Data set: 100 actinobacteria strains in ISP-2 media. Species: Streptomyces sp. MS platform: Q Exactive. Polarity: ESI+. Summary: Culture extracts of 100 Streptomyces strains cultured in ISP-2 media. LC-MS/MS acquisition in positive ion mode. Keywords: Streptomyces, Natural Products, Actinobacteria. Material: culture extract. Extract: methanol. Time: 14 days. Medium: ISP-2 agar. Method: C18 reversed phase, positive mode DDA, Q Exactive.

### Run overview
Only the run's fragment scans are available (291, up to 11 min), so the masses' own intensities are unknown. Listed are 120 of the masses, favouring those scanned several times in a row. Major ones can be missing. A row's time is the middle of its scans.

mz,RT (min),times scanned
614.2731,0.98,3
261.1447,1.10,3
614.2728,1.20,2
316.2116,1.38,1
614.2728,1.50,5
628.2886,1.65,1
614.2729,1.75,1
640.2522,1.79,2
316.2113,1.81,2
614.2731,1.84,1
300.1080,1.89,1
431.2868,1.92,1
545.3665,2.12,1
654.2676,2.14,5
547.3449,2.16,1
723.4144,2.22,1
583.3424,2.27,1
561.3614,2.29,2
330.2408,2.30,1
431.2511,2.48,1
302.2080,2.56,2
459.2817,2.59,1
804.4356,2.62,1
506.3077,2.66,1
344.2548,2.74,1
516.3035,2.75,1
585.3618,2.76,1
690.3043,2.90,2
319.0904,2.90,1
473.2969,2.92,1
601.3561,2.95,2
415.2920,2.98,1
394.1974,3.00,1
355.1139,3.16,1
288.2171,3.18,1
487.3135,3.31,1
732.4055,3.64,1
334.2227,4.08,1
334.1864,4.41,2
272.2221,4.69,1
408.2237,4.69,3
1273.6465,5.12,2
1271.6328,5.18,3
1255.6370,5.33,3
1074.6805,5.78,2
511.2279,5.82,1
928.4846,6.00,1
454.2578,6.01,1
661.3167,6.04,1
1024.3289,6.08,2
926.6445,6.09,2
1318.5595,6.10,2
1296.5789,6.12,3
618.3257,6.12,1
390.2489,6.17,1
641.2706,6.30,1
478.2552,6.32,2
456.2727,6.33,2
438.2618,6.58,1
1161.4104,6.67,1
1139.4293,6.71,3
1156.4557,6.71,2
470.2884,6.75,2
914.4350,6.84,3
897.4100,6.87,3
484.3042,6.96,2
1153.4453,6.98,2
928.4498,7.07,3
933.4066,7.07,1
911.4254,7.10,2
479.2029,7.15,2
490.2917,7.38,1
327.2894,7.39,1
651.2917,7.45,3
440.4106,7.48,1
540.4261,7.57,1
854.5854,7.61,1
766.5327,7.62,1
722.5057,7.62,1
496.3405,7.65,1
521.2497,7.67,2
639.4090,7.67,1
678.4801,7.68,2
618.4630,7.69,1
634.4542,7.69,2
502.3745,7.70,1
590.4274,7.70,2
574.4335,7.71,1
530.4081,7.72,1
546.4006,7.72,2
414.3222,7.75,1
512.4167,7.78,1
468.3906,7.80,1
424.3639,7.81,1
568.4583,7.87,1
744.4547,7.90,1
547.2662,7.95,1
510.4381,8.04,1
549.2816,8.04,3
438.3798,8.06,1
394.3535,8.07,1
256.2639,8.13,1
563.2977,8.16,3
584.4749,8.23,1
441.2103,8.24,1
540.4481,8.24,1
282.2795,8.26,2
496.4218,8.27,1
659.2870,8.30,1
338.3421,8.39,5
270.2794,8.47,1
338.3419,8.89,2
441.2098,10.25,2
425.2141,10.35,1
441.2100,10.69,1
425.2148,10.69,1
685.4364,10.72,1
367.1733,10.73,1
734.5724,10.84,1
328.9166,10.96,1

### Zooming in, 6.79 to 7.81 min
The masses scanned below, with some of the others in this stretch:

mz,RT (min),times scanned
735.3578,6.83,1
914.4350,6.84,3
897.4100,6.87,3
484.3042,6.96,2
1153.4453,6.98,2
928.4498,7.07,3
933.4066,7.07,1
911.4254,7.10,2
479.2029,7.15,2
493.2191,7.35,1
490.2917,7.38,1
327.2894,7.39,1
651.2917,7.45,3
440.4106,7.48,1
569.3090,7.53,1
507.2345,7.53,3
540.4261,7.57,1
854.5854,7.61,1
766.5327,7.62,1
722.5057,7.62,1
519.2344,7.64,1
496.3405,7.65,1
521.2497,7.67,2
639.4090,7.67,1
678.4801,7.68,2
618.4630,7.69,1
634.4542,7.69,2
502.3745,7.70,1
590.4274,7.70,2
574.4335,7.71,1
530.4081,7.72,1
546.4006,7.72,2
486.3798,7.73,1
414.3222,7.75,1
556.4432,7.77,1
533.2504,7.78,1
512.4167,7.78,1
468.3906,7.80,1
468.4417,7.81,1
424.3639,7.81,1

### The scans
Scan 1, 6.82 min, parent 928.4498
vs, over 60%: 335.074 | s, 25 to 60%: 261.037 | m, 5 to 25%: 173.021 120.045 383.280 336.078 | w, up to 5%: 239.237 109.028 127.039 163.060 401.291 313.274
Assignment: Best ion formula, uncertain: C38H75NO22P+. (p = 0.68).
Ranked candidates for C38H71O22P [M+NH4]+: LPIM2(17:0/0:0), CCCCCCCCCCCCCCCCC(=O)OCC(O)COP(=O)(O)OC1C(OC2OC(CO)C(O)C(O)C2O)C(O)C(O)C(O)C1OC1OC(CO)C(O)C(O)C1O (0.48); none of these (0.52)
Peak formulas, by exact mass: 173.021: C3H10O6P+; 239.237: C16H31O+; 261.037: C6H14O9P+; 383.280: C22H39O5+

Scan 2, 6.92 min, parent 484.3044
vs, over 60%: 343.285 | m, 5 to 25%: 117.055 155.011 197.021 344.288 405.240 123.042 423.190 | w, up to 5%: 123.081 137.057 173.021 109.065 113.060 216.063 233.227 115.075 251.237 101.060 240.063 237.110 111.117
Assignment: Ion formula C22H47NO8P+; adduct and structure open. (p = 0.99). Likely class: Glycerophospholipids.
Peak formulas, by exact mass: 117.055: C5H9O3+; 123.081: C8H11O+; 155.011: C3H8O5P+; 197.021: C5H10O6P+; 343.285: C20H39O4+; 405.240: C20H38O6P+

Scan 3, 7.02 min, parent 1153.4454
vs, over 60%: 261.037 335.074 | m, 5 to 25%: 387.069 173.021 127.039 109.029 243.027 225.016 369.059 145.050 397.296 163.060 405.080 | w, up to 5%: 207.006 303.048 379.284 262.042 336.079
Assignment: Low-mass fragments fit 127.039 C6H7O3+, 109.029 C6H5O2+. No confident formula. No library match.

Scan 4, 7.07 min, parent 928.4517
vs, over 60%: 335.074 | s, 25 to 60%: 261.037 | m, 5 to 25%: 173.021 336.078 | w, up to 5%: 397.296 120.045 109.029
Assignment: Best ion formula, uncertain: C38H75NO22P+. (p = 0.68).
Ranked candidates for C38H71O22P [M+NH4]+: LPIM2(17:0/0:0), CCCCCCCCCCCCCCCCC(=O)OCC(O)COP(=O)(O)OC1C(OC2OC(CO)C(O)C(O)C2O)C(O)C(O)C(O)C1OC1OC(CO)C(O)C(O)C1O (0.48); none of these (0.52)
Peak formulas, by exact mass: 173.021: C3H10O6P+; 261.037: C6H14O9P+; 397.296: C23H41O5+

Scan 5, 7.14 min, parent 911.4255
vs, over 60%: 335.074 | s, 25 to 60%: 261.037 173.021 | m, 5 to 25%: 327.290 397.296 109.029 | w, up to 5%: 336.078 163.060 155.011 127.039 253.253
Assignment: Best ion formula, uncertain: C38H72O22P+. (p = 0.68).
Ranked candidates for C38H71O22P [M+H]+: LPIM2(17:0/0:0), CCCCCCCCCCCCCCCCC(=O)OCC(O)COP(=O)(O)OC1C(OC2OC(CO)C(O)C(O)C2O)C(O)C(O)C(O)C1OC1OC(CO)C(O)C(O)C1O (0.44); none of these (0.56)
Peak formulas, by exact mass: 109.029: C6H5O2+; 173.021: C3H10O6P+; 261.037: C6H14O9P+; 327.290: C20H39O3+; 335.074: C9H20O11P+; 397.296: C23H41O5+

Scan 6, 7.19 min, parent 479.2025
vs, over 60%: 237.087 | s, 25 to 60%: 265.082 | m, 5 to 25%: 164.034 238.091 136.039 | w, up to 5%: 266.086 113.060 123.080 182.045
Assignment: Tentatively Antimycin A6a, CCC1C(=O)OC(C)C(NC(=O)c2cccc(NC=O)c2O)C(=O)OC(C)C1OC(=O)C(C)C or a related isomer (C23H30N2O9, [M+H]+). (p = 0.52). Likely class: Benzene and substituted derivatives.
Ranked candidates for C23H30N2O9 [M+H]+: Antimycin A6a, CCC1C(=O)OC(C)C(NC(=O)c2cccc(NC=O)c2O)C(=O)OC(C)C1OC(=O)C(C)C (0.15); CCCC(=O)OC1C(C)OC(=O)C(NC(=O)c2cccc(NC=O)c2O)C(C)OC(=O)C1CC (0.10); CC(C)CC(=O)OC1C(C)OC(=O)C(NC(=O)c2cccc(NC=O)c2O)C(C)OC(=O)C1C (0.04); CCC1C(=O)OC(C)C(NC(=O)c2cccc(NC=O)c2O)C(=O)OC(C)C1CCCC(=O)O (0.04); CCCCC1C(=O)OC(C)C(NC(=O)c2cccc(NC=O)c2O)C(=O)OC(C)C1OC(C)=O (0.03); none of these (0.64)
Peak formulas, by exact mass: 136.039: C7H6NO2+; 164.034: C8H6NO3+; 237.087: C11H13N2O4+; 265.082: C12H13N2O5+

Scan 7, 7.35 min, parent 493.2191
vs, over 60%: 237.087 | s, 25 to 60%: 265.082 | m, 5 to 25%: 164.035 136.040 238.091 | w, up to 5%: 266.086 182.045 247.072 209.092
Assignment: Ion formula C24H33N2O9+; adduct and structure open. (p = 0.99). Likely class: Benzene and substituted derivatives.
Peak formulas, by exact mass: 136.040: C7H6NO2+; 164.035: C8H6NO3+; 237.087: C11H13N2O4+; 265.082: C12H13N2O5+

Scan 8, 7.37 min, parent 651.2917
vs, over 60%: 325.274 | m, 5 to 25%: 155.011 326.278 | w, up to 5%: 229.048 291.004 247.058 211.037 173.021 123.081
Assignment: Best ion formula, uncertain: C26H53O14P2+. (p = 0.62).
Ranked candidates for C26H52O14P2 [M+H]+: CCCCCCCC=CCCCCCCCC(=O)OCC(O)COP(=O)(O)OCC(O)COP(=O)(O)OCC(O)CO (in silico) (0.15); none of these (0.85)
Peak formulas, by exact mass: 155.011: C3H8O5P+; 325.274: C20H37O3+

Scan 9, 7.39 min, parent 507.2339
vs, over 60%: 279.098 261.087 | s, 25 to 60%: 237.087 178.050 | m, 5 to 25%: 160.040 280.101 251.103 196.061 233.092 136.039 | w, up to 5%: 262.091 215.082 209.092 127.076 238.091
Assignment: C25H35N2O9+; most likely C25H34N2O9 as [M+H]+. No structure assigned. (p = 0.97).
Peak formulas, by exact mass: 136.039: C7H6NO2+; 160.040: C9H6NO2+; 178.050: C9H8NO3+; 196.061: C9H10NO4+; 233.092: C12H13N2O3+; 237.087: C11H13N2O4+; 251.103: C12H15N2O4+; 261.087: C13H13N2O4+; 279.098: C13H15N2O5+

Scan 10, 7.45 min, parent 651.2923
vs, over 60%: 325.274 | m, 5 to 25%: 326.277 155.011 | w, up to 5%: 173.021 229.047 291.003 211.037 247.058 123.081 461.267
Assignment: Best ion formula, uncertain: C26H53O14P2+. (p = 0.62).
Ranked candidates for C26H52O14P2 [M+H]+: CCCCCCCC=CCCCCCCCC(=O)OCC(O)COP(=O)(O)OCC(O)COP(=O)(O)OCC(O)CO (in silico) (0.15); none of these (0.85)
Peak formulas, by exact mass: 155.011: C3H8O5P+; 325.274: C20H37O3+

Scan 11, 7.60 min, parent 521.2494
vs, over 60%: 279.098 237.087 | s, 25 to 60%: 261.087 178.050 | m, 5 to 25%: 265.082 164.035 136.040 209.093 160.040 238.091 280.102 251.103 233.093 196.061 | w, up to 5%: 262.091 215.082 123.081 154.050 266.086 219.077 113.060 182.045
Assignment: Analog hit: Antimycin A4 | CCCCC1C(=O)OC(C)C(NC(=O)c2cccc(NC=O)c2O)C(=O)OC(C)C1OC(=O)CCC | [M+H]+ | delta +14.0157 | +CH2. That gives C26H36N2O9 ([M+H]+). The formula is firmer than the structure.
Peak formulas, by exact mass: 136.040: C7H6NO2+; 164.035: C8H6NO3+; 178.050: C9H8NO3+; 209.093: C10H13N2O3+; 219.077: C11H11N2O3+; 233.093: C12H13N2O3+; 237.087: C11H13N2O4+; 251.103: C12H15N2O4+; 261.087: C13H13N2O4+; 265.082: C12H13N2O5+; 279.098: C13H15N2O5+

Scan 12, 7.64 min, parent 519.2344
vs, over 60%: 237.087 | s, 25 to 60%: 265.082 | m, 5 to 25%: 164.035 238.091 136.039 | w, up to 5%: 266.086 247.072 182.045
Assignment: Ion formula C26H35N2O9+; adduct and structure open. (p = 0.99). Likely class: Benzene and substituted derivatives.
Peak formulas, by exact mass: 136.039: C7H6NO2+; 164.035: C8H6NO3+; 237.087: C11H13N2O4+; 265.082: C12H13N2O5+

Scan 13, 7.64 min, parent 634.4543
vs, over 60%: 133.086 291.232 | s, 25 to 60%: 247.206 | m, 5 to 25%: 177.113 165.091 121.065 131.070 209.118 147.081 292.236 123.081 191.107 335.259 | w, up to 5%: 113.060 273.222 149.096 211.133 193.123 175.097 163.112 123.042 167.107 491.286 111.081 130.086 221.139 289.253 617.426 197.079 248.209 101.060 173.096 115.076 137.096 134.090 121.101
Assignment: [M+NH4]+ of C33H60O10; best candidate, uncertain: Nonoxynol-9, CCCCCCCCCc1ccc(OCCOCCOCCOCCOCCOCCOCCOCCOCCO)cc1. (p = 0.52). Likely class: Phenol ethers.
Ranked candidates for C33H60O10 [M+NH4]+: Nonoxynol-9, CCCCCCCCCc1ccc(OCCOCCOCCOCCOCCOCCOCCOCCOCCO)cc1 (0.52); CCC(C)CCC(CC)c1ccc(OCCOCCOCCOCCOCCOCCOCCOCCOCCO)cc1 (0.07); CCC(C)CC(C)(CC)c1ccc(OCCOCCOCCOCCOCCOCCOCCOCCOCCO)cc1 (0.06); CCCCCCC(C)(C)c1ccc(OCCOCCOCCOCCOCCOCCOCCOCCOCCO)cc1 (0.05); none of these (0.30)
Peak formulas, by exact mass: 113.060: C6H9O2+; 121.065: C8H9O+; 123.081: C8H11O+; 131.070: C6H11O3+; 133.086: C6H13O3+; 147.081: C10H11O+; 149.096: C10H13O+; 165.091: C10H13O2+; 177.113: C8H17O4+; 191.107: C12H15O2+; 209.118: C12H17O3+; 211.133: C12H19O3+; 247.206: C17H27O+; 273.222: C19H29O+; 291.232: C19H31O2+; 335.259: C21H35O3+

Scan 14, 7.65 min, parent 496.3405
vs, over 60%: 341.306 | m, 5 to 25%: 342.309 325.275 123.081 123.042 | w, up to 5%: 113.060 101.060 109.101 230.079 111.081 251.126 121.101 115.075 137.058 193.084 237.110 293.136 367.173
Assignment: Ion formula C24H51NO7P+; adduct and structure open. (p = 0.97). Likely class: Glycerophospholipids.
Peak formulas, by exact mass: 113.060: C6H9O2+; 123.081: C8H11O+; 325.275: C20H37O3+; 341.306: C21H41O3+

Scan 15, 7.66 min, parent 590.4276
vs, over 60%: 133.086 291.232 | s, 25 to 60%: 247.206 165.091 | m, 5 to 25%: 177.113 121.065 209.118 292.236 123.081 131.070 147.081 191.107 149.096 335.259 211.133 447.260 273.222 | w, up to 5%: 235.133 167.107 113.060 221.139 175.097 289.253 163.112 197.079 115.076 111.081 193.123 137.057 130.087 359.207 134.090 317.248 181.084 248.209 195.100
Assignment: Tentatively CCCCCCCCCc1ccc(OCCOCCOCCOCCOCCOCCOCCOCCO)cc1 or a related isomer (C31H56O9, [M+NH4]+). (p = 0.52).
Ranked candidates for C31H56O9 [M+NH4]+: CCCCCCCCCc1ccc(OCCOCCOCCOCCOCCOCCOCCOCCO)cc1 (0.32); CCCCCCC(C)(C)c1ccc(OCCOCCOCCOCCOCCOCCOCCOCCO)cc1 (0.06); CCC(C)CCC(CC)c1ccc(OCCOCCOCCOCCOCCOCCOCCOCCO)cc1 (0.04); CCCCC(CCCC)c1ccc(OCCOCCOCCOCCOCCOCCOCCOCCO)cc1 (0.04); CCCCCC(C)(CC)c1ccc(OCCOCCOCCOCCOCCOCCOCCOCCO)cc1 (0.03); none of these (0.51)
Peak formulas, by exact mass: 113.060: C6H9O2+; 121.065: C8H9O+; 123.081: C8H11O+; 131.070: C6H11O3+; 147.081: C10H11O+; 149.096: C10H13O+; 165.091: C10H13O2+; 167.107: C10H15O2+; 191.107: C12H15O2+; 209.118: C12H17O3+; 211.133: C12H19O3+; 235.133: C14H19O3+; 247.206: C17H27O+; 273.222: C19H29O+; 291.232: C19H31O2+; 447.260: C22H39O9+

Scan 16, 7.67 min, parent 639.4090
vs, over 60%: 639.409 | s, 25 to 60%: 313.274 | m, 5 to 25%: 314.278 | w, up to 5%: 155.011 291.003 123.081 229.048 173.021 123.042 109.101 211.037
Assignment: Comes out with scan 13, and together they fit one molecule, C33H60O10, as [M+NH4]+ there and [M+Na]+ here. Nonoxynol-9, CCCCCCCCCc1ccc(OCCOCCOCCOCCOCCOCCOCCOCCOCCO)cc1 or a close isomer (C33H60O10, [M+Na]+). (p = 0.92). Likely class: Phenol ethers. This ion alone may not settle the call.
Peak formulas, by exact mass: 313.274: C19H37O3+; 639.409: C33H60NaO10+ (precursor)

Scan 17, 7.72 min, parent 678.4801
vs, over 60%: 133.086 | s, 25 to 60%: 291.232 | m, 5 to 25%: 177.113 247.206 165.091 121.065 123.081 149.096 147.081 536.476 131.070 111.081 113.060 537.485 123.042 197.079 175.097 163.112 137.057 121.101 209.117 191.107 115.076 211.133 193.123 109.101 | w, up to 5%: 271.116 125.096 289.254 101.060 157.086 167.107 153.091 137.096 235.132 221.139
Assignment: Tentatively CCCCCCCCCc1ccc(OCCOCCOCCOCCOCCOCCOCCOCCOCCOCCO)cc1 or a related isomer (C35H64O11, [M+NH4]+). (p = 0.52). Likely class: Phenol ethers.
Ranked candidates for C35H64O11 [M+NH4]+: CCCCCCCCCc1ccc(OCCOCCOCCOCCOCCOCCOCCOCCOCCOCCO)cc1 (0.34); CC(C)CC(C)CC(C)c1ccc(OCCOCCOCCOCCOCCOCCOCCOCCOCCOCCO)cc1 (0.06); CCC(C)CCC(CC)c1ccc(OCCOCCOCCOCCOCCOCCOCCOCCOCCOCCO)cc1 (0.06); CCCCCCC(C)(C)c1ccc(OCCOCCOCCOCCOCCOCCOCCOCCOCCOCCO)cc1 (0.04); CC(C)CCCCCCc1ccc(OCCOCCOCCOCCOCCOCCOCCOCCOCCOCCO)cc1 (0.03); none of these (0.47)
Peak formulas, by exact mass: 101.060: C5H9O2+; 109.101: C8H13+; 111.081: C7H11O+; 113.060: C6H9O2+; 115.076: C6H11O2+; 121.065: C8H9O+; 121.101: C9H13+; 123.081: C8H11O+; 125.096: C8H13O+; 131.070: C6H11O3+; 133.086: C6H13O3+; 147.081: C10H11O+; 149.096: C10H13O+; 153.091: C9H13O2+; 157.086: C8H13O3+; 163.112: C11H15O+; 165.091: C10H13O2+; 167.107: C10H15O2+; 175.097: C8H15O4+; 177.113: C8H17O4+; 191.107: C12H15O2+; 193.123: C12H17O2+; 209.117: C12H17O3+; 211.133: C12H19O3+; 247.206: C17H27O+; 289.254: C20H33O+; 291.232: C19H31O2+

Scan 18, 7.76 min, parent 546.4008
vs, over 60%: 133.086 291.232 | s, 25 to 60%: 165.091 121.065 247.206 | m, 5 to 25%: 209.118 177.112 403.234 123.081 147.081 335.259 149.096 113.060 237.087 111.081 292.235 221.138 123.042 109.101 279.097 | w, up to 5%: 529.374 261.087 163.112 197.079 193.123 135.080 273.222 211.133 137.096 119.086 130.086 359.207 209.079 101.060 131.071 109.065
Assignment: Tentatively CCCCCCCCCc1ccc(OCCOCCOCCOCCOCCOCCOCCO)cc1 or a related isomer (C29H52O8, [M+NH4]+). (p = 0.51).
Ranked candidates for C29H52O8 [M+NH4]+: CCCCCCCCCc1ccc(OCCOCCOCCOCCOCCOCCOCCO)cc1 (0.21); CCCCCCC(C)(C)c1ccc(OCCOCCOCCOCCOCCOCCOCCO)cc1 (0.17); none of these (0.62)
Peak formulas, by exact mass: 109.101: C8H13+; 111.081: C7H11O+; 113.060: C6H9O2+; 121.065: C8H9O+; 123.081: C8H11O+; 135.080: C9H11O+; 137.096: C9H13O+; 147.081: C10H11O+; 149.096: C10H13O+; 163.112: C11H15O+; 165.091: C10H13O2+; 193.123: C12H17O2+; 209.118: C12H17O3+; 211.133: C12H19O3+; 247.206: C17H27O+; 273.222: C19H29O+; 291.232: C19H31O2+; 403.234: C20H35O8+; 529.374: C29H53O8+

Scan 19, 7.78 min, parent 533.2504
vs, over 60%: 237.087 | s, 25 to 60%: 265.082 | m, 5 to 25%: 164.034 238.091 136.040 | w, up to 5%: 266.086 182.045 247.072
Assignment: Ion formula C27H37N2O9+; adduct and structure open. (p = 0.99). Likely class: Benzene and substituted derivatives.
Peak formulas, by exact mass: 136.040: C7H6NO2+; 164.034: C8H6NO3+; 237.087: C11H13N2O4+; 265.082: C12H13N2O5+

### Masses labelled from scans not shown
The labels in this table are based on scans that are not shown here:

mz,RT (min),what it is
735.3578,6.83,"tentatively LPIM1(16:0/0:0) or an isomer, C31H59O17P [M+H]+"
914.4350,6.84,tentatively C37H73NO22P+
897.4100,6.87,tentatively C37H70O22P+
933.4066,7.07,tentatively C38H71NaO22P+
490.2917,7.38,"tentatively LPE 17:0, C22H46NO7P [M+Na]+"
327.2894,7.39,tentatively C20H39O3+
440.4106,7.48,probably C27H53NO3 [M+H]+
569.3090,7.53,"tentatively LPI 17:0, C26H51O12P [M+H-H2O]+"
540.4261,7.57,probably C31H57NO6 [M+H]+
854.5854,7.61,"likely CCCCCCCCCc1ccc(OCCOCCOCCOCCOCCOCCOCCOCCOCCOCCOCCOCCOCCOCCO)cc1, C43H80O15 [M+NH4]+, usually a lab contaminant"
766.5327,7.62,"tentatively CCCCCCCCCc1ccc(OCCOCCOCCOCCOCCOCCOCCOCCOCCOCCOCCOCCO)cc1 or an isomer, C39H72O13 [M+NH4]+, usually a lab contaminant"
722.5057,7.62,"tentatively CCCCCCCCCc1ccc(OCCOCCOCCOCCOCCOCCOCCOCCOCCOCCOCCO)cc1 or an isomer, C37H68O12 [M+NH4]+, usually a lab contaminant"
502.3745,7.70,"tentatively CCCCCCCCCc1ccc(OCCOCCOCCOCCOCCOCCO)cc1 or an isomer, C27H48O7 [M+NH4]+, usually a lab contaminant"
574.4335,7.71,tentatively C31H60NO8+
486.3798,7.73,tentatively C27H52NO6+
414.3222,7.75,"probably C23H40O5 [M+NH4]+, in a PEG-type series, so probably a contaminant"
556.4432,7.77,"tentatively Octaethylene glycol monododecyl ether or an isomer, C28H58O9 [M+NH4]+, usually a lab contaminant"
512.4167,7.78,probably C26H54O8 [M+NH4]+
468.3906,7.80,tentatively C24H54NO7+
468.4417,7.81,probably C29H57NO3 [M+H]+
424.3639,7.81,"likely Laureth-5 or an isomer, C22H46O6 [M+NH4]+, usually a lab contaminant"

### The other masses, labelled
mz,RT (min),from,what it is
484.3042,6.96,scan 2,C22H47NO8P+
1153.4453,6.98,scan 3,unknown
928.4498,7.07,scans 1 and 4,tentatively C38H75NO22P+
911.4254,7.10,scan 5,tentatively C38H72O22P+
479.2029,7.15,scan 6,"tentatively Antimycin A6a or an isomer, C23H30N2O9 [M+H]+"
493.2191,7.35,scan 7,C24H33N2O9+
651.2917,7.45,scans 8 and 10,tentatively C26H53O14P2+
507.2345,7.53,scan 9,probably C25H34N2O9 [M+H]+
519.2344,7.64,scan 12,C26H35N2O9+
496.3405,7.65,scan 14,C24H51NO7P+
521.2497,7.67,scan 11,probably C26H36N2O9 [M+H]+
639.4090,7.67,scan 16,"likely Nonoxynol-9 or an isomer, C33H60O10 [M+Na]+, usually a lab contaminant"
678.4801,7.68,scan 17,"tentatively CCCCCCCCCc1ccc(OCCOCCOCCOCCOCCOCCOCCOCCOCCOCCO)cc1 or an isomer, C35H64O11 [M+NH4]+, usually a lab contaminant"
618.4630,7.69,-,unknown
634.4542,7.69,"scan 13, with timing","probably [M+NH4]+ of the molecule that gives 639.4090 (likely Nonoxynol-9 or an isomer), usually a lab contaminant"
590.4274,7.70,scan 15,"tentatively CCCCCCCCCc1ccc(OCCOCCOCCOCCOCCOCCOCCOCCO)cc1 or an isomer, C31H56O9 [M+NH4]+, usually a lab contaminant"
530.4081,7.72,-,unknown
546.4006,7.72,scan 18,"tentatively CCCCCCCCCc1ccc(OCCOCCOCCOCCOCCOCCOCCO)cc1 or an isomer, C29H52O8 [M+NH4]+, usually a lab contaminant"
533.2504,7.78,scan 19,C27H37N2O9+

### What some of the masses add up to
- At 7.67 min, 2 masses probably come from one molecule, likely Nonoxynol-9 or an isomer (C33H60O10), usually a lab contaminant: 639.4090 [M+Na]+ and 634.4542 [M+NH4]+.